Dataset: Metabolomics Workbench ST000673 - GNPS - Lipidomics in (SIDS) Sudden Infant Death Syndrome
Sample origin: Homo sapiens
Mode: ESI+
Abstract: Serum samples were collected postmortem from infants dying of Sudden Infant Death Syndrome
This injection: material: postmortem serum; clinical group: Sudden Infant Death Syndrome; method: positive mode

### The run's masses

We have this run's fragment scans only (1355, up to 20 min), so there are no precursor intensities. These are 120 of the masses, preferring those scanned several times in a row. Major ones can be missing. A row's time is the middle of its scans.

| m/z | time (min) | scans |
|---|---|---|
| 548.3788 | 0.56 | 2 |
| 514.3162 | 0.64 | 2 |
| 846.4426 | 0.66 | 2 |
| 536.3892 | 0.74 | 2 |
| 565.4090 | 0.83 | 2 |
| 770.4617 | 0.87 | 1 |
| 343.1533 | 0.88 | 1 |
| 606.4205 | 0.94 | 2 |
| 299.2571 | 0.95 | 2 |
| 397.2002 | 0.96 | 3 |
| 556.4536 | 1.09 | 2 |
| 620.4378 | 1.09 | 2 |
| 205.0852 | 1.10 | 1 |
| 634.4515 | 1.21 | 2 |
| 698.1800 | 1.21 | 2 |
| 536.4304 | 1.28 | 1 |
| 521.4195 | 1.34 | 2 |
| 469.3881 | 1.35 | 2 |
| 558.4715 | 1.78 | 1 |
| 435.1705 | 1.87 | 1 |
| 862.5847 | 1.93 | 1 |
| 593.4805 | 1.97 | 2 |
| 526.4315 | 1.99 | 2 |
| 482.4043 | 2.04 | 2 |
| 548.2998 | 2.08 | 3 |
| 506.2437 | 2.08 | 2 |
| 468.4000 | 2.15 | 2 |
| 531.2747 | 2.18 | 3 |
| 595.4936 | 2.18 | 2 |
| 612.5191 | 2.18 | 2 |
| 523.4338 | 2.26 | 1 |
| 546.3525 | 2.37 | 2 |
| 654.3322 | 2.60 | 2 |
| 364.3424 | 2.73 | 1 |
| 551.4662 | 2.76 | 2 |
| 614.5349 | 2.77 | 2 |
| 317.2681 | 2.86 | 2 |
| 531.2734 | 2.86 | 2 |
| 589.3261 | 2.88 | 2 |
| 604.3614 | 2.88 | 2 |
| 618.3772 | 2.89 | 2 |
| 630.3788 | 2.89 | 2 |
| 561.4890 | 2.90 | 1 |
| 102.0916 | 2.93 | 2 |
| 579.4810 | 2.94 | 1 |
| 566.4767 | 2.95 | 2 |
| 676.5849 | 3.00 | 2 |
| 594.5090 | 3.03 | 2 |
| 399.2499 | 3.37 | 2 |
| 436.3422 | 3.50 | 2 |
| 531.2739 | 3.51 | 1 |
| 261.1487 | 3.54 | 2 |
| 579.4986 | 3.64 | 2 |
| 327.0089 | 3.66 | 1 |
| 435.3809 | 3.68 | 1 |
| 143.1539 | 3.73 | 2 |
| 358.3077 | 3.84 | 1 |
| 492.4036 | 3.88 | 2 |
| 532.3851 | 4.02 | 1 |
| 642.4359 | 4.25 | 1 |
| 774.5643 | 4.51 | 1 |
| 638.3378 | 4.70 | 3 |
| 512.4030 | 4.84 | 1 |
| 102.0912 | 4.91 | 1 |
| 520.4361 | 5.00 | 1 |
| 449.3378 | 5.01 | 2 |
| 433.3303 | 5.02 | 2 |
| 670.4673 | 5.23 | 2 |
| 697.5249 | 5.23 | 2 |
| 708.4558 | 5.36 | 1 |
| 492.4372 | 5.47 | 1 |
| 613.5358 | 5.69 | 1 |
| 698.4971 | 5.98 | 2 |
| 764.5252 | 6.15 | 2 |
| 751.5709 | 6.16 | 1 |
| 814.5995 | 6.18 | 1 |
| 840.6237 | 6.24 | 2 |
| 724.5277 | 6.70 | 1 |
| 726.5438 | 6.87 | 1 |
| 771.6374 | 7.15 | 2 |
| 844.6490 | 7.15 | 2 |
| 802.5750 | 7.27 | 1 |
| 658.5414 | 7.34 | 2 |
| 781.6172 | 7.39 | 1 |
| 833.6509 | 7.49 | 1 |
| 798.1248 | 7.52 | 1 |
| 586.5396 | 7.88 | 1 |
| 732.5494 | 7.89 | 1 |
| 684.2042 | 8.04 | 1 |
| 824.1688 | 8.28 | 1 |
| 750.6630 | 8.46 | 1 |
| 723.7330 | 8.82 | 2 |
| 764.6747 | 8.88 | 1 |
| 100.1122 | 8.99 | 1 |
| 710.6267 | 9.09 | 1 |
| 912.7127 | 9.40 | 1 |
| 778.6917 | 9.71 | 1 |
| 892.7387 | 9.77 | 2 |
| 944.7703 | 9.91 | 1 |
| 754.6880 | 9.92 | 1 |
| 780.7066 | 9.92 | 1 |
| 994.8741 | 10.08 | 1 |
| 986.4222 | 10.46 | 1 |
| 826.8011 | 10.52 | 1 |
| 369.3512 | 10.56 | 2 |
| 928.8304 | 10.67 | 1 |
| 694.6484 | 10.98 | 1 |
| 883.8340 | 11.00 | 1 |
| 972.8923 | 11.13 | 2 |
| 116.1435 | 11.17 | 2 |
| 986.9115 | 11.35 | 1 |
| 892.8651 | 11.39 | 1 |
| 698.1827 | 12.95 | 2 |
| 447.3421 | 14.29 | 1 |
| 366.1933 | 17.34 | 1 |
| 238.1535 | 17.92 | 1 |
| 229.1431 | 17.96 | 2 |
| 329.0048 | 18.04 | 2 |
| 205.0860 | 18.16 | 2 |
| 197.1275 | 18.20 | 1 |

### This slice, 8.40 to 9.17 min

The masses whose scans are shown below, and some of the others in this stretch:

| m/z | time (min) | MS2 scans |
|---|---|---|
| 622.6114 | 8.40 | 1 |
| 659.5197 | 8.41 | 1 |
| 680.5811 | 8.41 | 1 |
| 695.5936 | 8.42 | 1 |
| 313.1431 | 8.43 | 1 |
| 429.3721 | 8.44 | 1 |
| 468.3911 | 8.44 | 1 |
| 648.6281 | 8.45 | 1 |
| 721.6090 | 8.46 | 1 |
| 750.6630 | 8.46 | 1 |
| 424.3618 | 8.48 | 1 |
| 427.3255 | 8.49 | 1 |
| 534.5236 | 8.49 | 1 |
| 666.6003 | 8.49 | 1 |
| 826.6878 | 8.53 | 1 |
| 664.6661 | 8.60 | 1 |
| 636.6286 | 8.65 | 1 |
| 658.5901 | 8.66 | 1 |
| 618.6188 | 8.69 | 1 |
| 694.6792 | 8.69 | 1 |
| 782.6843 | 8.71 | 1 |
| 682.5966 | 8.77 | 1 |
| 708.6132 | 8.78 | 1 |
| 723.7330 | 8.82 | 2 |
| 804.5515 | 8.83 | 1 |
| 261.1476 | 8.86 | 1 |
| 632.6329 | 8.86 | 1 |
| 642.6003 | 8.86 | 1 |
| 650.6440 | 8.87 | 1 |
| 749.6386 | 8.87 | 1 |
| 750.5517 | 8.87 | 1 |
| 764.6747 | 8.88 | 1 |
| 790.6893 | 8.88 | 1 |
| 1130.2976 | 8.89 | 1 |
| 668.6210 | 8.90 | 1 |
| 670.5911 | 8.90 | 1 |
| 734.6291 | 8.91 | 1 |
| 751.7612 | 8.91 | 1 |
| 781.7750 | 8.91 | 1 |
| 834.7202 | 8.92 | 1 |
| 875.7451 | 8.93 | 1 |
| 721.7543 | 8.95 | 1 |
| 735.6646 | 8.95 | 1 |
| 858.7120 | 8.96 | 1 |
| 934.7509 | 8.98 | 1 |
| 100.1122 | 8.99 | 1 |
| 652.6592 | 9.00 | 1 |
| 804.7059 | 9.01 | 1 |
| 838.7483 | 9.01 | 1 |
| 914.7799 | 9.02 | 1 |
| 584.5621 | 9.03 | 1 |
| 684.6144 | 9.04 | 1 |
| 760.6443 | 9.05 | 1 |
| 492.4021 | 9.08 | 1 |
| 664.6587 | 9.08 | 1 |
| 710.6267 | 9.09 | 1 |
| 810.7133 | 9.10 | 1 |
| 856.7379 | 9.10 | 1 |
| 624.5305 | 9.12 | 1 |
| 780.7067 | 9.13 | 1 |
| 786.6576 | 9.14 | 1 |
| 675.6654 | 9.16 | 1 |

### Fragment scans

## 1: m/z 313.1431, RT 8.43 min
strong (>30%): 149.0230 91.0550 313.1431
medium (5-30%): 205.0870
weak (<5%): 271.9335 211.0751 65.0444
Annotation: [M+H]+ of C19H20O4; probably Benzyl butyl phthalate, CCCCOC(=O)c1ccccc1C(=O)OCc1ccccc1 or a near isomer. Estimated probability 0.81. Likely class: Benzene and substituted derivatives.
Chance of each structure for C19H20O4 [M+H]+:
- Benzyl butyl phthalate, CCCCOC(=O)c1ccccc1C(=O)OCc1ccccc1: 0.45
- none of these: 0.55
Assigned peaks:
- 91.0550: C7H7+
- 149.0230: C8H5O3+ loss of C11H16O
- 205.0870: C12H13O3+ loss of C7H8O
- 313.1431: precursor

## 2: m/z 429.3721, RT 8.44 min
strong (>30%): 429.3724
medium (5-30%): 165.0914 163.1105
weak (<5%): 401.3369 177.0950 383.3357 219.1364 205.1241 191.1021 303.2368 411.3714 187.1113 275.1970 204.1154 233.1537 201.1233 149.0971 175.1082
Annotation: Composition C29H49O2+; not identified further.

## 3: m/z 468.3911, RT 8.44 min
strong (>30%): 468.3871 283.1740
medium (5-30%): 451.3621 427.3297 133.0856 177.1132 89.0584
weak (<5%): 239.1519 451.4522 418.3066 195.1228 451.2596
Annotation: Tentatively Hexaethylene glycol monododecyl ether, CCCCCCCCCCCCOCCOCCOCCOCCOCCOCCO or a related isomer (C24H50O7, [M+NH4]+). Estimated probability 0.51. Likely class: Organooxygen compounds.
Chance of each structure for C24H50O7 [M+NH4]+:
- Hexaethylene glycol monododecyl ether, CCCCCCCCCCCCOCCOCCOCCOCCOCCOCCO: 0.27
- CCCCCCCCCCC(C)OCCOCCOCCOCCOCCOCCO (in silico): 0.04
- CCCCCCCC(CCCC)OCCOCCOCCOCCOCCOCCO: 0.03
- none of these: 0.66
Assigned peaks:
- 195.1228: C8H19O5+
- 283.1740: C12H27O7+ loss of C12H27N
- 451.3621: C24H51O7+ loss of NH3
- 468.3871: precursor

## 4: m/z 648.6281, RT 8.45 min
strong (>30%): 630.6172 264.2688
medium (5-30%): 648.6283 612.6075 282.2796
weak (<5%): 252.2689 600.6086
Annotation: The fragments point to ceramide: Cer 18:1;O2/24:1, C42H81NO3, [M+H]+. Double-bond positions are not determined.
Assigned peaks:
- 252.2689: C17H34N+
- 264.2688: C18H34N+
- 282.2796: C18H36NO+
- 612.6075: C42H78NO+ loss of 2 H2O
- 630.6172: C42H80NO2+ loss of H2O
- 648.6283: precursor

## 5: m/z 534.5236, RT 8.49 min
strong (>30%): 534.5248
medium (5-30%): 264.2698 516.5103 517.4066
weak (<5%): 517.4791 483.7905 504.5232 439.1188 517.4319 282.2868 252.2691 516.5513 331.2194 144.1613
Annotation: Lipid: Cer 18:1;O2/17:0 (C35H69NO3, [M+H-H2O]+). Double-bond positions are not determined.
Assigned peaks:
- 252.2691: C17H34N+
- 264.2698: C18H34N+
- 534.5248: precursor

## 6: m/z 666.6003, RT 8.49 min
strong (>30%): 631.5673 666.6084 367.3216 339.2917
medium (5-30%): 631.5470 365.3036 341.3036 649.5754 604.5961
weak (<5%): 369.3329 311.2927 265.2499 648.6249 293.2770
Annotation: Level 3: DG 38:2 | C41H76O5 | [M+NH4]+.
Assigned peaks:
- 339.2917: C21H39O3+
- 341.3036: C21H41O3+
- 365.3036: C23H41O3+
- 367.3216: C23H43O3+
- 631.5673: C41H75O4+ loss of H2O + NH3
- 649.5754: C41H77O5+ loss of NH3
- 666.6084: precursor

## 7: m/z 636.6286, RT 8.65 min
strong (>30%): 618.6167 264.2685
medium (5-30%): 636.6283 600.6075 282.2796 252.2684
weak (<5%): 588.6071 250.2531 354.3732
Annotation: Cer 18:1;O2/23:0, C41H81NO3, [M+H]+; ceramide by its class-specific fragments. Double-bond positions are not determined.
Assigned peaks:
- 250.2531: C17H32N+
- 252.2684: C17H34N+
- 264.2685: C18H34N+
- 282.2796: C18H36NO+
- 588.6071: C40H78NO+ loss of CH4O2
- 600.6075: C41H78NO+ loss of 2 H2O
- 618.6167: C41H80NO2+ loss of H2O
- 636.6283: precursor

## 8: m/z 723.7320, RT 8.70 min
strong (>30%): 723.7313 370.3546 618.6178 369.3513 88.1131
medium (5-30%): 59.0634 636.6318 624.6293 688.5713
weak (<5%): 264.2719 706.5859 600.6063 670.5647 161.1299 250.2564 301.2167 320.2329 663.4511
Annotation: Ranked ion formulas (unconfirmed): C46H95N2O3+, score 0.57. Top candidate: [M+H]+ of C46H94N2O3. If C46H95N2O3+: fragment formulas: 636.6318 C41H82NO3+, 624.6293 C40H82NO3+, 369.3513 C27H45+, 88.1131 C5H14N+.

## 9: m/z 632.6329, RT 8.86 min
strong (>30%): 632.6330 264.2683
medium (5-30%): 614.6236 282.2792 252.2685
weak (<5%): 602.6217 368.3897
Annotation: Composition C42H82NO2+; not identified further. Estimated probability 1.00. Likely class: Sphingolipids.
Assigned peaks:
- 252.2685: C17H34N+
- 264.2683: C18H34N+
- 282.2792: C18H36NO+
- 368.3897: C24H50NO+
- 602.6217: C41H80NO+ loss of CH2O
- 614.6236: C42H80NO+ loss of H2O
- 632.6330: precursor

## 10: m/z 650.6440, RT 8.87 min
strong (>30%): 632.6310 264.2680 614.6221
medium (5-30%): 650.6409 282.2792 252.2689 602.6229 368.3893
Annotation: Fragments are those of a ceramide. Mass fits Cer 18:1;O2/24:0, C42H83NO3, as [M+H]+.
Assigned peaks:
- 252.2689: C17H34N+
- 264.2680: C18H34N+
- 282.2792: C18H36NO+
- 368.3893: C24H50NO+
- 602.6229: C41H80NO+ loss of CH4O2
- 614.6221: C42H80NO+ loss of 2 H2O
- 650.6409: precursor

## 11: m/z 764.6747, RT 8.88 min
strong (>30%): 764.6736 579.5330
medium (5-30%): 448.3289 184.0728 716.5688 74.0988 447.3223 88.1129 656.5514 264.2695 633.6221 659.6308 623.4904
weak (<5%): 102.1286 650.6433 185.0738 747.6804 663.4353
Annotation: Fragments with one fitting formula: 102.1286 C6H16N+, 88.1129 C5H14N+.

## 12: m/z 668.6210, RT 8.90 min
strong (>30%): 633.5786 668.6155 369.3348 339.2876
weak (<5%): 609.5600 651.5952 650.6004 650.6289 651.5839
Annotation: Level 3: DG 18:1_20:0 | C41H78O5 | [M+NH4]+.
Assigned peaks:
- 369.3348: C23H45O3+
- 668.6155: precursor

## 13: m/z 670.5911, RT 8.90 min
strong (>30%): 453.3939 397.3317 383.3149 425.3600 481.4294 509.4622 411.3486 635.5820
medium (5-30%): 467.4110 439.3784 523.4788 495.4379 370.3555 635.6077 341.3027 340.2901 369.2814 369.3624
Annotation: Ion formula probably C42H81KNO2+. Another ion of the same compound would help confirm this.

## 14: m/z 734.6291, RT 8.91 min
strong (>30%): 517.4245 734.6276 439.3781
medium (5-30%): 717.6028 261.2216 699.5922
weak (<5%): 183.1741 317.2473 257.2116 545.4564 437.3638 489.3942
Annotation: Lipid: TG 42:3 (C45H80O6, [M+NH4]+).
Assigned peaks:
- 183.1741: C12H23O+
- 261.2216: C18H29O+
- 439.3781: C27H51O4+
- 517.4245: C33H57O4+
- 699.5922: C45H79O5+ loss of H2O + NH3
- 717.6028: C45H81O6+ loss of NH3
- 734.6276: precursor

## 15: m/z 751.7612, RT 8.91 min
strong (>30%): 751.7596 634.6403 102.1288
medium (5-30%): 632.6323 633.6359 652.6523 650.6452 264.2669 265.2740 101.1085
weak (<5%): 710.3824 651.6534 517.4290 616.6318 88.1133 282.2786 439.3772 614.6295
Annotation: Fragments with one fitting formula: 102.1288 C6H16N+, 101.1085 C5H13N2+.

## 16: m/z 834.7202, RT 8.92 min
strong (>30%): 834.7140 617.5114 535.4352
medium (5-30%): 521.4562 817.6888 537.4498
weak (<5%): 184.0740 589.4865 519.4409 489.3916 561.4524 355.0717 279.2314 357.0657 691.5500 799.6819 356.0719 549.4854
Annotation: Ion formula probably C51H96NO7+.
Assigned peaks:
- 279.2314: C18H31O2+
- 519.4409: C33H59O4+
- 521.4562: C33H61O4+
- 535.4352: C33H59O5+
- 537.4498: C33H61O5+
- 561.4524: C35H61O5+
- 589.4865: C37H65O5+
- 617.5114: C39H69O5+
- 691.5500: C42H75O7+ loss of C9H21N
- 799.6819: C51H91O6+ loss of H2O + NH3
- 817.6888: C51H93O7+ loss of NH3
- 834.7140: precursor

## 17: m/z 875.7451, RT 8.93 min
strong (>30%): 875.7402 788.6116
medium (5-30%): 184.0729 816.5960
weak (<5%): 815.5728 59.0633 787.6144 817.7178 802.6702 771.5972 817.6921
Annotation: Ion formula probably C53H99N2O7+. Another ion of the same compound would help confirm this.

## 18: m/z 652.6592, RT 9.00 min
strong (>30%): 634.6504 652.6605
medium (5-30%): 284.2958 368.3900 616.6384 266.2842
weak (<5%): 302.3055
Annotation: Cer 42:0;O2, C42H85NO3, [M+H]+ (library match). Class: ceramide.
Assigned peaks:
- 266.2842: C18H36N+
- 284.2958: C18H38NO+
- 302.3055: C18H40NO2+
- 368.3900: C24H50NO+
- 616.6384: C42H82NO+ loss of 2 H2O
- 634.6504: C42H84NO2+ loss of H2O
- 652.6605: precursor

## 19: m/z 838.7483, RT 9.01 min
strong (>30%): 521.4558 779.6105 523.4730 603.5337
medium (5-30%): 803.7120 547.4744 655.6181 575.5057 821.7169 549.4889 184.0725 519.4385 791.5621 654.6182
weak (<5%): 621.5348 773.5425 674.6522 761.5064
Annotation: Ion formula probably C51H100NO7+.

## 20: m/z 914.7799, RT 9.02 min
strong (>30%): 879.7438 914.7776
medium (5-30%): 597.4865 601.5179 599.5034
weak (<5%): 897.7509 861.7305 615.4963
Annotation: Ion formula probably C57H104NO7+.
Assigned peaks:
- 597.4865: C39H65O4+
- 599.5034: C39H67O4+
- 601.5179: C39H69O4+
- 879.7438: C57H99O6+ loss of H2O + NH3
- 914.7776: precursor

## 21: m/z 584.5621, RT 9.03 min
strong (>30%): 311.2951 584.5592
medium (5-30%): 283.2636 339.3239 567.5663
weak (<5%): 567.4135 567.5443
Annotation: C36H74NO4+; most likely C36H70O4 as [M+NH4]+. No structure assigned. Estimated probability 0.91.
Assigned peaks:
- 283.2636: C18H35O2+
- 311.2951: C20H39O2+
- 584.5592: precursor

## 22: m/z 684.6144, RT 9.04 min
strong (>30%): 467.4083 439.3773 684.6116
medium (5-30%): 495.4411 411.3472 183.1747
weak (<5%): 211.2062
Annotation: Level 3: TG 38:0 | C41H78O6 | [M+NH4]+.
Assigned peaks:
- 183.1747: C12H23O+
- 411.3472: C25H47O4+
- 439.3773: C27H51O4+
- 467.4083: C29H55O4+
- 495.4411: C31H59O4+ loss of C10H23NO2
- 684.6116: precursor

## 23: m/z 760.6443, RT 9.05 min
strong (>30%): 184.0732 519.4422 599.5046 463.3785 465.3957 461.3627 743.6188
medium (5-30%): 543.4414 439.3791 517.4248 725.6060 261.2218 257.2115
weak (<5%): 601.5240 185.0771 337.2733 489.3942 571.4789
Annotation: [M+NH4]+ of TG 44:4, C47H82O6 (rule-based lipid annotation).
Assigned peaks:
- 257.2115: C15H29O3+
- 261.2218: C18H29O+
- 439.3791: C27H51O4+
- 461.3627: C29H49O4+
- 463.3785: C29H51O4+
- 465.3957: C29H53O4+
- 517.4248: C33H57O4+
- 519.4422: C33H59O4+
- 543.4414: C35H59O4+
- 599.5046: C39H67O4+ loss of C8H19NO2
- 601.5240: C39H69O4+ loss of C8H17NO2
- 725.6060: C47H81O5+ loss of H2O + NH3
- 743.6188: C47H83O6+ loss of NH3

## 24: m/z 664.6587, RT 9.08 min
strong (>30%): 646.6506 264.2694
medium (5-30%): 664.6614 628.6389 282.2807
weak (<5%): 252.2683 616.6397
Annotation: The fragments point to ceramide: Cer 18:1;O2/25:0, C43H85NO3, [M+H]+.
Assigned peaks:
- 264.2694: C18H34N+
- 282.2807: C18H36NO+
- 628.6389: C43H82NO+ loss of 2 H2O
- 646.6506: C43H84NO2+ loss of H2O
- 664.6614: precursor

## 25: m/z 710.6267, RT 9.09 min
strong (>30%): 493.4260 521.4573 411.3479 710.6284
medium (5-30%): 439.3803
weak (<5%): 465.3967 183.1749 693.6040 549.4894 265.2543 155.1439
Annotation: Lipid: TG 40:1 (C43H80O6, [M+NH4]+).
Assigned peaks:
- 411.3479: C25H47O4+
- 439.3803: C27H51O4+
- 493.4260: C31H57O4+
- 521.4573: C33H61O4+ loss of C10H23NO2
- 710.6284: precursor

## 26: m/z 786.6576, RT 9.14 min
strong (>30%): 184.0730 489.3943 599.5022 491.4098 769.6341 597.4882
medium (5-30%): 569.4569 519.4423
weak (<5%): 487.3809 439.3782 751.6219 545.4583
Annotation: triacylglycerol; TG 46:5; C49H84O6; [M+NH4]+.
Assigned peaks:
- 439.3782: C27H51O4+
- 487.3809: C31H51O4+
- 489.3943: C31H53O4+
- 491.4098: C31H55O4+
- 519.4423: C33H59O4+
- 545.4583: C35H61O4+
- 569.4569: C37H61O4+
- 597.4882: C39H65O4+ loss of C10H23NO2
- 599.5022: C39H67O4+ loss of C10H21NO2
- 751.6219: C49H83O5+ loss of H2O + NH3
- 769.6341: C49H85O6+ loss of NH3

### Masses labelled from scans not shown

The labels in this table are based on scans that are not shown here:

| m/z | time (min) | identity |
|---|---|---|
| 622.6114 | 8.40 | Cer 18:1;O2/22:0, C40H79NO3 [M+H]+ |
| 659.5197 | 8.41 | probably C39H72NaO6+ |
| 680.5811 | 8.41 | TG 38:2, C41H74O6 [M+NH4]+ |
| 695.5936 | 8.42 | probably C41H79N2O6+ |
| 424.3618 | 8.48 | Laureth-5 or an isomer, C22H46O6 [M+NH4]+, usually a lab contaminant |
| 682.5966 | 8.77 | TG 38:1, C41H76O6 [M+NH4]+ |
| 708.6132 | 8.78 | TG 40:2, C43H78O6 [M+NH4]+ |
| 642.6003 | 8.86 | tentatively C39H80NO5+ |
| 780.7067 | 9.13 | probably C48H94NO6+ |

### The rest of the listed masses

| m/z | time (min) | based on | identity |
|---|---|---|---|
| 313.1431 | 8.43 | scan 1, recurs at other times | likely Benzyl butyl phthalate or an isomer, C19H20O4 [M+H]+, usually a lab contaminant (perhaps background, or a peak's tail) |
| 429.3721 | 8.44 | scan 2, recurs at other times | probably C29H49O2+ (perhaps background, or a peak's tail) |
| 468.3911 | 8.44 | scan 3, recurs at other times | tentatively Hexaethylene glycol monododecyl ether or an isomer, C24H50O7 [M+NH4]+, usually a lab contaminant (perhaps background, or a peak's tail) |
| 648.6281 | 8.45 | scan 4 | Cer 18:1;O2/24:1, C42H81NO3 [M+H]+ |
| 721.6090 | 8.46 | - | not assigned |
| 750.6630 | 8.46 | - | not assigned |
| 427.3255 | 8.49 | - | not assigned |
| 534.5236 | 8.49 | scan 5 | Cer 18:1;O2/17:0, C35H69NO3 [M+H-H2O]+ |
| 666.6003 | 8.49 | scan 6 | DG 38:2, C41H76O5 [M+NH4]+ |
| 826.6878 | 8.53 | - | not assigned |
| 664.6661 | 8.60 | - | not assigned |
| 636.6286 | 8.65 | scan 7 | Cer 18:1;O2/23:0, C41H81NO3 [M+H]+ |
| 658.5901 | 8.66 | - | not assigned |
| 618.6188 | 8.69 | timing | probably [M+H-H2O]+ of the molecule that gives 636.6286 (Cer 18:1;O2/23:0) |
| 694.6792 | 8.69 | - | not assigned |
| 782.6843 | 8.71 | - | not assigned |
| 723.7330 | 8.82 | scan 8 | not assigned |
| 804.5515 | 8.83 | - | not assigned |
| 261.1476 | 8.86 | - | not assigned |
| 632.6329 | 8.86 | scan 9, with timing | probably [M+H-H2O]+ of the molecule that gives 650.6440 (Cer 18:1;O2/24:0) |
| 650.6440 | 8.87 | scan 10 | Cer 18:1;O2/24:0, C42H83NO3 [M+H]+ |
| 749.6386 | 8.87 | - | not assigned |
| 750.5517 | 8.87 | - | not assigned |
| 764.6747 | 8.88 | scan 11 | not assigned |
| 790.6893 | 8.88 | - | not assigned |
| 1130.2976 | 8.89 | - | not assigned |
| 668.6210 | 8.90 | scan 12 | DG 18:1_20:0, C41H78O5 [M+NH4]+ |
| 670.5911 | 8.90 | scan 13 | tentatively C42H81KNO2+ |
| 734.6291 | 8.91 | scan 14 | TG 42:3, C45H80O6 [M+NH4]+ |
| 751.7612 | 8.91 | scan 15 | not assigned |
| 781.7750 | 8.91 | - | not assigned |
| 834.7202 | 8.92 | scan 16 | tentatively C51H96NO7+ |
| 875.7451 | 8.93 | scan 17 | tentatively C53H99N2O7+ |
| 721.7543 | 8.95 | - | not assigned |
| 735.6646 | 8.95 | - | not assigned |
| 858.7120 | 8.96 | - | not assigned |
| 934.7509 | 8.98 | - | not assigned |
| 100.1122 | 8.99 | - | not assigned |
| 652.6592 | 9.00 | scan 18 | putatively Cer 42:0;O2, C42H85NO3 [M+H]+ |
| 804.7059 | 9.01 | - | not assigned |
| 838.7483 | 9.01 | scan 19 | tentatively C51H100NO7+ |
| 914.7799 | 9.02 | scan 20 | tentatively C57H104NO7+ |
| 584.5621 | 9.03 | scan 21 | probably C36H70O4 [M+NH4]+ |
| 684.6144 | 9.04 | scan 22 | TG 38:0, C41H78O6 [M+NH4]+ |
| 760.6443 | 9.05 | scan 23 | TG 44:4, C47H82O6 [M+NH4]+ |
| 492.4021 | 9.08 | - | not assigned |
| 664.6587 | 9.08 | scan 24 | Cer 18:1;O2/25:0, C43H85NO3 [M+H]+ |
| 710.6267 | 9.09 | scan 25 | TG 40:1, C43H80O6 [M+NH4]+ |
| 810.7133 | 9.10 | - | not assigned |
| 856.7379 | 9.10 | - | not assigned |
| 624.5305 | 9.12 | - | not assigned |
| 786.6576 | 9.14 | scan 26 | TG 46:5, C49H84O6 [M+NH4]+ |
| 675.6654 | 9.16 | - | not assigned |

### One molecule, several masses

- At 8.65 min, 2 masses probably come from one molecule, Cer 18:1;O2/23:0 (C41H81NO3): 636.6286 [M+H]+ and 618.6188 [M+H-H2O]+.
- At 8.87 min, 2 masses probably come from one molecule, Cer 18:1;O2/24:0 (C42H83NO3): 650.6440 [M+H]+ and 632.6329 [M+H-H2O]+.